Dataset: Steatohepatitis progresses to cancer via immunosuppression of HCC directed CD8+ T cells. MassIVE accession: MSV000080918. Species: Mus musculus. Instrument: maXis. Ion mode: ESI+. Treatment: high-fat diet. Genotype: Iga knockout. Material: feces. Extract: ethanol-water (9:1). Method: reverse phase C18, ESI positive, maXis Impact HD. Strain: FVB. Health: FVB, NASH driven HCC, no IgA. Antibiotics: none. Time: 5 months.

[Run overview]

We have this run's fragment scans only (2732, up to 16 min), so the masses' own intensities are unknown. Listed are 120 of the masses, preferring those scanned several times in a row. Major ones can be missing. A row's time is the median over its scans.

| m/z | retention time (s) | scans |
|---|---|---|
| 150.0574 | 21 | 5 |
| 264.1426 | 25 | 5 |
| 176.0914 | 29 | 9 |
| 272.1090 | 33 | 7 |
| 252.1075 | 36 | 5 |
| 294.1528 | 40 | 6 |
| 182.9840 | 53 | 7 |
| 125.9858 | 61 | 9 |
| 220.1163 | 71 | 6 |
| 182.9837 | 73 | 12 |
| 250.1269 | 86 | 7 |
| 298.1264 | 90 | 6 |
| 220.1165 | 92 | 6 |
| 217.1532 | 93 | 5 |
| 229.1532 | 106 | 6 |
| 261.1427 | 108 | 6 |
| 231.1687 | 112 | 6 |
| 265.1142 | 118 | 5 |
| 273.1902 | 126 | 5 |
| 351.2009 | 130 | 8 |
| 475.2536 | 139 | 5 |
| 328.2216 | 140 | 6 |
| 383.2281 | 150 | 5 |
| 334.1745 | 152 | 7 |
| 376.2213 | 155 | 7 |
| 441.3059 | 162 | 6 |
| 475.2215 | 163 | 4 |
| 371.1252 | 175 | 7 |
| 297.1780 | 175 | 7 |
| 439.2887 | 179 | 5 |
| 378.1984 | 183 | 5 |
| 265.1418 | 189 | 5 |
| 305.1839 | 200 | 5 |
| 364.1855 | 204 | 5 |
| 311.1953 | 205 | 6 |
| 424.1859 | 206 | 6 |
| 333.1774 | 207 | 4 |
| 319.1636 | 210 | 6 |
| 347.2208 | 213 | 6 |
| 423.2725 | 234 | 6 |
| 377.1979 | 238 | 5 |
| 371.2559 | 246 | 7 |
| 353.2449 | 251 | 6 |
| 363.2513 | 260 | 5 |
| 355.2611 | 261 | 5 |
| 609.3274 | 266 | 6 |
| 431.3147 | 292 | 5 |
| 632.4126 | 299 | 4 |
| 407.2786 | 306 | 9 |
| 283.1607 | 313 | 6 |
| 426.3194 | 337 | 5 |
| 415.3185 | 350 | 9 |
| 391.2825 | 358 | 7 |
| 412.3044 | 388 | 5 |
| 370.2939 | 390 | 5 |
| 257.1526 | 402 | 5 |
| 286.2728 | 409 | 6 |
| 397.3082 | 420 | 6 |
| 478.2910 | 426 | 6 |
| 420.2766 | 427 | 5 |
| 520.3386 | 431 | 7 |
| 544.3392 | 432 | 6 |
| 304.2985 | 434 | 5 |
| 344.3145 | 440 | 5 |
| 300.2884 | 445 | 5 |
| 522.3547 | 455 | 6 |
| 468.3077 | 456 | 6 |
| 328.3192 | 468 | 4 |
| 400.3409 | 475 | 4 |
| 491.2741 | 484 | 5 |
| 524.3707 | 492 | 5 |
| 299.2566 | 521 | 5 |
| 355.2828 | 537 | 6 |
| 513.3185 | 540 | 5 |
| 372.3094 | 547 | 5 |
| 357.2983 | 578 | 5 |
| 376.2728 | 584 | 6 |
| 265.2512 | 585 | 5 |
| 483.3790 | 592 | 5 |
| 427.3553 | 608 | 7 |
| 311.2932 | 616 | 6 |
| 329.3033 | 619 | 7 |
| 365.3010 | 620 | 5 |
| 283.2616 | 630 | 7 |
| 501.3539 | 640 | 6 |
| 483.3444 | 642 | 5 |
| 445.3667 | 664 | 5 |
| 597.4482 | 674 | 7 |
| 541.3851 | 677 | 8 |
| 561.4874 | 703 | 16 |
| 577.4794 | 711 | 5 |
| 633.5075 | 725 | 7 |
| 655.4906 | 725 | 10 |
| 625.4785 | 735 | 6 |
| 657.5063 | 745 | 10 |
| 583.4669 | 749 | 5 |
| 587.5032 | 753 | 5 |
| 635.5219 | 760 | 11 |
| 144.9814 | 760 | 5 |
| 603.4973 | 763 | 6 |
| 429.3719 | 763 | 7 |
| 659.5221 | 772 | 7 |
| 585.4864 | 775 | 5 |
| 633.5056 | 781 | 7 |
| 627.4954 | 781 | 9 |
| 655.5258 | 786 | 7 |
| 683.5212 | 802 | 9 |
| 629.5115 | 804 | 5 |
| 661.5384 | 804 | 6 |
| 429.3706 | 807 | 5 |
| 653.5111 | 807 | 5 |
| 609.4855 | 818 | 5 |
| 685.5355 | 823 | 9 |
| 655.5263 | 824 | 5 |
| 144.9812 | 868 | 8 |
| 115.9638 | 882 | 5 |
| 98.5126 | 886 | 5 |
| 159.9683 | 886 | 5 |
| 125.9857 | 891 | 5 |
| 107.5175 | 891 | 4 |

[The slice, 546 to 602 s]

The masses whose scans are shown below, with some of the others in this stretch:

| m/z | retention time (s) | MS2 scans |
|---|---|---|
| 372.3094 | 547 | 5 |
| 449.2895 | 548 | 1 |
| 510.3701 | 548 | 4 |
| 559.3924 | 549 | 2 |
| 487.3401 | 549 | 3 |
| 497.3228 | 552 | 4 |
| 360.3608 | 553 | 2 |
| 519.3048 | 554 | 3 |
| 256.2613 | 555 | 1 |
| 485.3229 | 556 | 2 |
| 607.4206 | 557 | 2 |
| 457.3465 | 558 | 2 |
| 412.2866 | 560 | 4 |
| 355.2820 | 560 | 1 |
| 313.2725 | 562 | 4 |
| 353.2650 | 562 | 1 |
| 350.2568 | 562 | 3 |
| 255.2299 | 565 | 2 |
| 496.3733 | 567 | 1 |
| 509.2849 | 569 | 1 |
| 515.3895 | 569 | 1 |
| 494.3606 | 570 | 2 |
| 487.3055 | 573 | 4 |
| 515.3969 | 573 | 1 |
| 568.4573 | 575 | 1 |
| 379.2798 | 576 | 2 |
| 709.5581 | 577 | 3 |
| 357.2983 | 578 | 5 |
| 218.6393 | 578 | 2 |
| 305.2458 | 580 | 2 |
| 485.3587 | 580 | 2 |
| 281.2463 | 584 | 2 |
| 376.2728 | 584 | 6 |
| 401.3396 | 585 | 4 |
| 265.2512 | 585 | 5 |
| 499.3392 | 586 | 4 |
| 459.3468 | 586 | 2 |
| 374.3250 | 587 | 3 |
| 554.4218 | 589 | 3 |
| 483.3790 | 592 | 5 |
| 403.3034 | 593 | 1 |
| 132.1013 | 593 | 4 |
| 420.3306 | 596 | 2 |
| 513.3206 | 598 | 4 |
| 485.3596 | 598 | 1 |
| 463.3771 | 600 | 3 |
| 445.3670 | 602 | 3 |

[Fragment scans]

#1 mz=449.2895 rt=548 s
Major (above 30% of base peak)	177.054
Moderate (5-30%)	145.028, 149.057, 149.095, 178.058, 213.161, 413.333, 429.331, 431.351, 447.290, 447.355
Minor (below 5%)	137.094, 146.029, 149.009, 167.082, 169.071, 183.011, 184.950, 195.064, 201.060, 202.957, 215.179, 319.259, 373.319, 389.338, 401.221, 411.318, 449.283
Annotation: Best ion formula, uncertain: C26H41O6+. Estimated probability 0.58. Likely class: Cinnamic acids and derivatives.
Possible structures for C26H40O6 [M+H]+ (probability): 16-feruloyloxypalmitic acid, COc1cc(C=CC(=O)OCCCCCCCCCCCCCCCC(=O)O)ccc1O, p=0.38 | something else, p=0.62
Peaks: 449.283 C26H41O6+ (precursor) | 213.161 C16H21+ | 177.054 C10H9O3+ | 149.095 C10H13O+ | 149.057 C9H9O2+ | 145.028 C9H5O2+ | 137.094 C9H13O+

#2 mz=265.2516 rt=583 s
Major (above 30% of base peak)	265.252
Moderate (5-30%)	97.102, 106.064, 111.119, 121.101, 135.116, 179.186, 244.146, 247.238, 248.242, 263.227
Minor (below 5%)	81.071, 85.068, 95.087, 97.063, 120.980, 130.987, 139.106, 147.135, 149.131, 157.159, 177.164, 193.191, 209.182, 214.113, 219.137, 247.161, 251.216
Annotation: Probably FA 18:1, C18H34O2, as [M+H-H2O]+.

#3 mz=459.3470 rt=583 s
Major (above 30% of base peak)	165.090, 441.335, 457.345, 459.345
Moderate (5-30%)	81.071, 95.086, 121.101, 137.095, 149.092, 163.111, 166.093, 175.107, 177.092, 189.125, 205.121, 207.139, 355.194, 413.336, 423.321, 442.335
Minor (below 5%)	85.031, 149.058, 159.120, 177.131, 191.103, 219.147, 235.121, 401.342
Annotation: Best ion formula, uncertain: C29H47O4+. Estimated probability 0.80.
Peaks: 459.345 C29H47O4+ (precursor) | 441.335 C29H45O3+ | 423.321 C29H43O2+ | 413.336 C28H45O2+ | 401.342 C27H45O2+ | 205.121 C13H17O2+ | 189.125 C13H17O+ | 177.092 C11H13O2+ | 165.090 C10H13O2+ | 163.111 C11H15O+ | 149.058 C9H9O2+ | 137.095 C9H13O+ | 121.101 C9H13+ | 95.086 C7H11+

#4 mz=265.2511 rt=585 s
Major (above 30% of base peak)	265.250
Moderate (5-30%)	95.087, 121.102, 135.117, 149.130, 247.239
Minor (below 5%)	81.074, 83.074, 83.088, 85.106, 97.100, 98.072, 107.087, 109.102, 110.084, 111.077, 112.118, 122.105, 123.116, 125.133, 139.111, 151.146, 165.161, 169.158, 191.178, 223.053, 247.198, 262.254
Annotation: Ion C18H33O+, likely [M+H-H2O]+ of C18H34O2; structure open. Estimated probability 0.79. Likely class: Fatty Acyls.
Peaks: 265.250 C18H33O+ (precursor) | 247.239 C18H31+ | 191.178 C14H23+ | 169.158 C11H21O+ | 151.146 C11H19+ | 149.130 C11H17+ | 139.111 C9H15O+ | 135.117 C10H15+ | 125.133 C9H17+ | 123.116 C9H15+ | 121.102 C9H13+ | 97.100 C7H13+ | 95.087 C7H11+

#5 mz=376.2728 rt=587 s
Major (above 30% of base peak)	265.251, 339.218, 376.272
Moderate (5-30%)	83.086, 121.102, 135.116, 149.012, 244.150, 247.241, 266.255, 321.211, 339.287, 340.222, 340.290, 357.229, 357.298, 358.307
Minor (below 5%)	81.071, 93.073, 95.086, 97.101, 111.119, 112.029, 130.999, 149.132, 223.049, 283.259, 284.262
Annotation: Fragments with one fitting formula: 121.102 C9H13+, 97.101 C7H13+, 95.086 C7H11+, 83.086 C6H11+, 81.071 C6H9+. No formula scored well. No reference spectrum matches.

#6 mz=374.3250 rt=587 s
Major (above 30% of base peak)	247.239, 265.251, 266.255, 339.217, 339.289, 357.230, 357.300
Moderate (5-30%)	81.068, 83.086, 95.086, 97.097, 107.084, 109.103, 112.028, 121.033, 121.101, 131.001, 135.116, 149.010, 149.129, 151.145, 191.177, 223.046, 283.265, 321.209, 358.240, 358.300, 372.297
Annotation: The ion is C21H44NO4+. This scan alone may not settle the call.

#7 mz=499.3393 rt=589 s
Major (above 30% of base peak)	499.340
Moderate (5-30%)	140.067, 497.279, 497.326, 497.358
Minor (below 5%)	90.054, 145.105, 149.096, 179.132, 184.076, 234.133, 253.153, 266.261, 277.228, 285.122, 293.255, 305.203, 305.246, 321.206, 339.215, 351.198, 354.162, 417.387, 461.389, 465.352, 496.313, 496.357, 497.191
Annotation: Best ion formula, uncertain: C24H52O8P+. This scan alone may not settle the call.

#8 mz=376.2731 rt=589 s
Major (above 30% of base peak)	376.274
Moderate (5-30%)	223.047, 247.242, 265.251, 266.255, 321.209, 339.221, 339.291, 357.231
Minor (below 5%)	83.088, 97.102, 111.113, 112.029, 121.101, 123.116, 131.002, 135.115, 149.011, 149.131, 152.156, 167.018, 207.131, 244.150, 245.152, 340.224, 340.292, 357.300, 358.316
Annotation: Fragments with one fitting formula: 121.101 C9H13+, 97.102 C7H13+. No formula scored well. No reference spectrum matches.

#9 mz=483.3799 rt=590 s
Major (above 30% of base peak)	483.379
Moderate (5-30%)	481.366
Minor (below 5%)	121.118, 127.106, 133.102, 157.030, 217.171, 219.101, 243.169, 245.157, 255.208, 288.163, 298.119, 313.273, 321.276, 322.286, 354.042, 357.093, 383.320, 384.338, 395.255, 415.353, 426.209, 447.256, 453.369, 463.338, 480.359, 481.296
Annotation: Best ion formula, uncertain: C30H52NaO3+. This scan alone may not settle the call.

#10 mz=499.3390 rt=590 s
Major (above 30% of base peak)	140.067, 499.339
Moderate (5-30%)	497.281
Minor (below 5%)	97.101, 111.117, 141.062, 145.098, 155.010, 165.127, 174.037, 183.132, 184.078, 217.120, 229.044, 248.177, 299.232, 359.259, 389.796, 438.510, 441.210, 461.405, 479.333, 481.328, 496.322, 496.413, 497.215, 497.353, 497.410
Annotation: Best ion formula, uncertain: C24H52O8P+. This scan alone may not settle the call.

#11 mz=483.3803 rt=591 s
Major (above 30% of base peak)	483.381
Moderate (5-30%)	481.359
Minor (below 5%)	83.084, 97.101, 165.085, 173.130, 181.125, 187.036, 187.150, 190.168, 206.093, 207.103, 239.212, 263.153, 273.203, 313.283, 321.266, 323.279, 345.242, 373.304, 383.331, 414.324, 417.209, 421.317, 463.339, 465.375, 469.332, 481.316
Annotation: Best ion formula, uncertain: C30H52NaO3+. This scan alone may not settle the call.

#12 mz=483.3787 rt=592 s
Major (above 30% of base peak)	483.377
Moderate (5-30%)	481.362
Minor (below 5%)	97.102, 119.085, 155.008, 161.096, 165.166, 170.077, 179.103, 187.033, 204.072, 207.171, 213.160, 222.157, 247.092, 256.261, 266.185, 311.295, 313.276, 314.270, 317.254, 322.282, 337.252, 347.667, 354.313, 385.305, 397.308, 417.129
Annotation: Best ion formula, uncertain: C30H52NaO3+. This scan alone may not settle the call.

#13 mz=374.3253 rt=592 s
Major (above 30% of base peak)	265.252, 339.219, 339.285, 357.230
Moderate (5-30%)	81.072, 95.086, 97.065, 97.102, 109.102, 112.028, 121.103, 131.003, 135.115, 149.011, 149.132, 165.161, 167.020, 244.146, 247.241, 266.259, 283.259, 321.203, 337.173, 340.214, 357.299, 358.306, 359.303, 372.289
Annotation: The ion is C21H44NO4+. Estimated probability 1.00. Likely class: Glycerolipids.
Peaks: 357.299 C21H41O4+ | 339.285 C21H39O3+ | 283.259 C18H35O2+ | 265.252 C18H33O+ | 247.241 C18H31+ | 149.132 C11H17+ | 135.115 C10H15+ | 109.102 C8H13+ | 97.102 C7H13+ | 97.065 C6H9O+ | 95.086 C7H11+

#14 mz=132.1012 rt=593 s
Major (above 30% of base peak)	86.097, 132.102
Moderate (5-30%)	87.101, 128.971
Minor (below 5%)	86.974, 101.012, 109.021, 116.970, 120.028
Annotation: Ion C6H14NO2+, likely [M+H]+ of C6H13NO2; structure open. Estimated probability 0.90. Likely class: Carboxylic acids and derivatives. This scan alone may not settle the call.
Possible structures for C6H13NO2 [M+H]+ (probability): Leucine, CC(C)CC(N)C(=O)O, p=0.23 | something else, p=0.77
Peaks: 132.102 C6H14NO2+ (precursor) | 86.097 C5H12N+

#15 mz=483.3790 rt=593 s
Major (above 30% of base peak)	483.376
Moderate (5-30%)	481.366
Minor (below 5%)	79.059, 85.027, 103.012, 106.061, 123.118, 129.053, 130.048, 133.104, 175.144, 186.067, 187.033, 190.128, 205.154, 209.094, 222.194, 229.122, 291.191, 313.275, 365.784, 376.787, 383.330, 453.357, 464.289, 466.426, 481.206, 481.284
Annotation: The ion is C30H52NaO3+. This scan alone may not settle the call.

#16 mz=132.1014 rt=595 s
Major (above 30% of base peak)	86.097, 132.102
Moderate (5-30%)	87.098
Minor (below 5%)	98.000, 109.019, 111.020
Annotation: [M+H]+ of C6H13NO2; probably Leucine, CC(C)CC(N)C(=O)O or a near isomer. Estimated probability 0.72. Likely class: Carboxylic acids and derivatives.
Peaks: 132.102 C6H14NO2+ (precursor) | 86.097 C5H12N+

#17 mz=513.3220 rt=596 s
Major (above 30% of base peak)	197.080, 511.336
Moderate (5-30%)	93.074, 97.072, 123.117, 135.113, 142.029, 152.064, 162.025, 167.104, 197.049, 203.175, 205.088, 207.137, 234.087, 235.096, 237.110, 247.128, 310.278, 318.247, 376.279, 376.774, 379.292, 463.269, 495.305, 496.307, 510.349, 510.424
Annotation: Best ion formula, uncertain: C29H46NaO6+. This scan alone may not settle the call. Estimated probability 0.67.
Peaks: 495.305 C29H44NaO5+ | 379.292 C25H40NaO+ | 247.128 C13H20NaO3+ | 235.096 C13H15O4+ | 207.137 C13H19O2+ | 197.080 C10H13O4+ | 167.104 C8H16NaO2+ | 123.117 C9H15+

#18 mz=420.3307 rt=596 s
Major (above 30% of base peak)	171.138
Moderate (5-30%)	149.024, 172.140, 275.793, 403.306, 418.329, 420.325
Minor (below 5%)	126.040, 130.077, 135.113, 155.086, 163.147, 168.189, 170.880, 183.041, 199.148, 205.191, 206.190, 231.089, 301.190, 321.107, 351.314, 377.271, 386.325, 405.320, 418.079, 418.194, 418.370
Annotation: [M+NH4]+ of C22H42O6; a weak lead is Triethylene glycol bis(2-ethylhexanoate), CCCCC(CC)C(=O)OCCOCCOCCOC(=O)C(CC)CCCC or something close to it. Estimated probability 0.65.
Possible structures for C22H42O6 [M+NH4]+ (probability): Triethylene glycol bis(2-ethylhexanoate), CCCCC(CC)C(=O)OCCOCCOCCOC(=O)C(CC)CCCC, p=0.43 | 2-[2-(2-octanoyloxyethoxy)ethoxy]ethyl octanoate, CCCCCCCC(=O)OCCOCCOCCOC(=O)CCCCCCC, p=0.03 | something else, p=0.54
Peaks: 420.325 C22H46NO6+ (precursor) | 403.306 C22H43O6+ | 199.148 C15H19+ | 171.138 C10H19O2+ | 163.147 C12H19+

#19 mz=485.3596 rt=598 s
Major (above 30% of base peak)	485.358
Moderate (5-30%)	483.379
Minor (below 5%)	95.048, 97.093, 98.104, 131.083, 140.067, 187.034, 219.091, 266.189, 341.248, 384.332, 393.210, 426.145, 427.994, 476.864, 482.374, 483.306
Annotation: Best ion formula, uncertain: C29H50NaO4+. Another ion of the same compound would help confirm this.

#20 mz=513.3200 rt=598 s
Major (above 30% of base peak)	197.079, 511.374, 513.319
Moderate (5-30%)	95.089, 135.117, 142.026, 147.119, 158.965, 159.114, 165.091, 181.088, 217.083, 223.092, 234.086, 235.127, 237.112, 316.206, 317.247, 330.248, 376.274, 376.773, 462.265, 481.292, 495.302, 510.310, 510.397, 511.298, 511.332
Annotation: Best ion formula, uncertain: C29H46NaO6+. This scan alone may not settle the call. Estimated probability 0.61.
Peaks: 513.319 C29H46NaO6+ (precursor) | 495.302 C29H44NaO5+ | 481.292 C28H42NaO5+ | 317.247 C21H33O2+ | 237.112 C13H17O4+ | 235.127 C12H20NaO3+ | 223.092 C10H16NaO4+ | 165.091 C10H13O2+ | 135.117 C10H15+

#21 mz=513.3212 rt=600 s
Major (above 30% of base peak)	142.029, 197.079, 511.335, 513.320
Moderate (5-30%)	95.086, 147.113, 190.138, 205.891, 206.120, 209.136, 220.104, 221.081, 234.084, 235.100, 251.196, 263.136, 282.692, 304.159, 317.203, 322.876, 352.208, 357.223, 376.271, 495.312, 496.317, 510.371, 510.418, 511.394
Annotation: Best ion formula, uncertain: C29H46NaO6+. This scan alone may not settle the call.

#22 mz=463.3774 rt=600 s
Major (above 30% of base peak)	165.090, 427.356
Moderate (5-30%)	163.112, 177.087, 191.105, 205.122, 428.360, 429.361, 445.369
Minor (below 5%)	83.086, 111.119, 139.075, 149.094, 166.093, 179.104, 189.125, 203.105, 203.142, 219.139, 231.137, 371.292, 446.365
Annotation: [M+H]+ of C29H50O4; a weak lead is Cc1c(C)c2c(c(C)c1O)CCC(C)(CCCC(C)CCCC(C)(O)CCCC(C)(C)O)O2 or something close to it. Estimated probability 0.51. Likely class: Prenol lipids.
Possible structures for C29H50O4 [M+H]+ (probability): Cc1c(C)c2c(c(C)c1O)CCC(C)(CCCC(C)CCCC(C)(O)CCCC(C)(C)O)O2, p=0.37 | CC1=C(C)C(=O)C(CCC(C)(O)CCCC(C)CCCC(C)CCCC(C)(C)O)=C(C)C1=O, p=0.10 | Cc1c(C)c2c(c(C)c1O)CCC(C)(CCCC(C)CC(O)CC(C)CCCC(C)(C)O)O2, p=0.09 | Cc1c(C)c2c(c(C)c1O)CC(O)C(C)(CCCC(C)CCCC(C)CCCC(C)CO)O2 (in silico), p=0.04 | something else, p=0.40
Peaks: 445.369 C29H49O3+ | 427.356 C29H47O2+ | 205.122 C13H17O2+ | 191.105 C12H15O2+ | 165.090 C10H13O2+ | 163.112 C11H15O+ | 149.094 C10H13O+

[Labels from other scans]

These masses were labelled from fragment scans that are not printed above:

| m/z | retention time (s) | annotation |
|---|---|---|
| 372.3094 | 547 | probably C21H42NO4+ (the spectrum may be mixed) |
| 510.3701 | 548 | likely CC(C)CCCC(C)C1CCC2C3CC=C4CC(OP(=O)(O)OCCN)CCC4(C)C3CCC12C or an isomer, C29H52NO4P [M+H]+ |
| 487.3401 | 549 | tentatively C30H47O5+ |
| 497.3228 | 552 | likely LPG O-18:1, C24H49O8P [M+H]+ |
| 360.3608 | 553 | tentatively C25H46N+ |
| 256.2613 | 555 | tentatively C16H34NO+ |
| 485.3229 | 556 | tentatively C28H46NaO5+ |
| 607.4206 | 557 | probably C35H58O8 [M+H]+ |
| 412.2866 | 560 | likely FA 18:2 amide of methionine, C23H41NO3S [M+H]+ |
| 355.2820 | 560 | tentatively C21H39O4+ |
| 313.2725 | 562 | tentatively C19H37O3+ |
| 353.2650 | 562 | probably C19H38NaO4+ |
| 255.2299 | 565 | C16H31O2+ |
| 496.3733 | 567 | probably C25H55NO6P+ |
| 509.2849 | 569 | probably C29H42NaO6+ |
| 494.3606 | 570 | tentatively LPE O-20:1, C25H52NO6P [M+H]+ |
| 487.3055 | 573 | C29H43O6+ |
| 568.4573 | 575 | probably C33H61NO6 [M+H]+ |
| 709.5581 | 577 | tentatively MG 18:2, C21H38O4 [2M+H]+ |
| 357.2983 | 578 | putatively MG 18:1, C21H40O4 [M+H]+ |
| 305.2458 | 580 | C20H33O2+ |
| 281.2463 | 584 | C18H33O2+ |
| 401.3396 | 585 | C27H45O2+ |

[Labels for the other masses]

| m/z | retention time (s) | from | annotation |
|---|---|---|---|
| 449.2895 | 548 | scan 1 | tentatively C26H41O6+ |
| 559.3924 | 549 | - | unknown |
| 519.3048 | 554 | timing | probably [M+Na]+ of the molecule that gives 497.3228 (likely LPG O-18:1) |
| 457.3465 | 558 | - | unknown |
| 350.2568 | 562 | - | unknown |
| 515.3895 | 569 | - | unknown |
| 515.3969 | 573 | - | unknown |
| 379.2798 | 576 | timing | probably [M+Na]+ of the molecule that gives 357.2983 (putatively MG 18:1) |
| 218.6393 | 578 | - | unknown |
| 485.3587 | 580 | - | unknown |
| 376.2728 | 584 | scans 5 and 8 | unknown |
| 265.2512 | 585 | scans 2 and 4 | likely FA 18:1, C18H34O2 [M+H-H2O]+ |
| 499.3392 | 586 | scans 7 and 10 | tentatively C24H52O8P+ |
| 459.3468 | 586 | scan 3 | tentatively C29H47O4+ |
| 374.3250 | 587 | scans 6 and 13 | probably C21H44NO4+ |
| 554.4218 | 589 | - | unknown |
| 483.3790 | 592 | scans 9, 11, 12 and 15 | tentatively C30H52NaO3+ |
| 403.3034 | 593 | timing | probably [M+H]+ of the molecule that gives 420.3306 (tentatively Triethylene glycol bis(2-ethylhexanoate) or an isomer), usually a lab contaminant |
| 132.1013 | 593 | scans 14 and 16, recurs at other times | likely Leucine or an isomer, C6H13NO2 [M+H]+ (perhaps background, or a peak's tail) |
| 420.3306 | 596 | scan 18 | tentatively Triethylene glycol bis(2-ethylhexanoate) or an isomer, C22H42O6 [M+NH4]+, usually a lab contaminant |
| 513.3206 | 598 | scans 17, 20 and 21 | tentatively C29H46NaO6+ |
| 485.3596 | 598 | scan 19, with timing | probably [M+Na]+ of the molecule that gives 463.3771 (C29H50O4) |
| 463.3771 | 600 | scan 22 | tentatively Cc1c(C)c2c(c(C)c1O)CCC(C)(CCCC(C)CCCC(C)(O)CCCC(C)(C)O)O2 or an isomer, C29H50O4 [M+H]+ |
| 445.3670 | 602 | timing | probably [M+H-H2O]+ of the molecule that gives 463.3771 (C29H50O4) |

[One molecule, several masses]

- At 552 s, 2 masses probably come from one molecule, likely LPG O-18:1 (C24H49O8P): 497.3228 [M+H]+ and 519.3048 [M+Na]+.
- At 578 s, 2 masses probably come from one molecule, putatively MG 18:1 (C21H40O4): 357.2983 [M+H]+ and 379.2798 [M+Na]+.
- At 596 s, 2 masses probably come from one molecule, tentatively Triethylene glycol bis(2-ethylhexanoate) or an isomer (C22H42O6), usually a lab contaminant: 420.3306 [M+NH4]+ and 403.3034 [M+H]+.
- At 600 s, 3 masses probably come from one molecule, tentatively Cc1c(C)c2c(c(C)c1O)CCC(C)(CCCC(C)CCCC(C)(O)CCCC(C)(C)O)O2 or an isomer (C29H50O4): 463.3771 [M+H]+, 485.3596 [M+Na]+ and 445.3670 [M+H-H2O]+.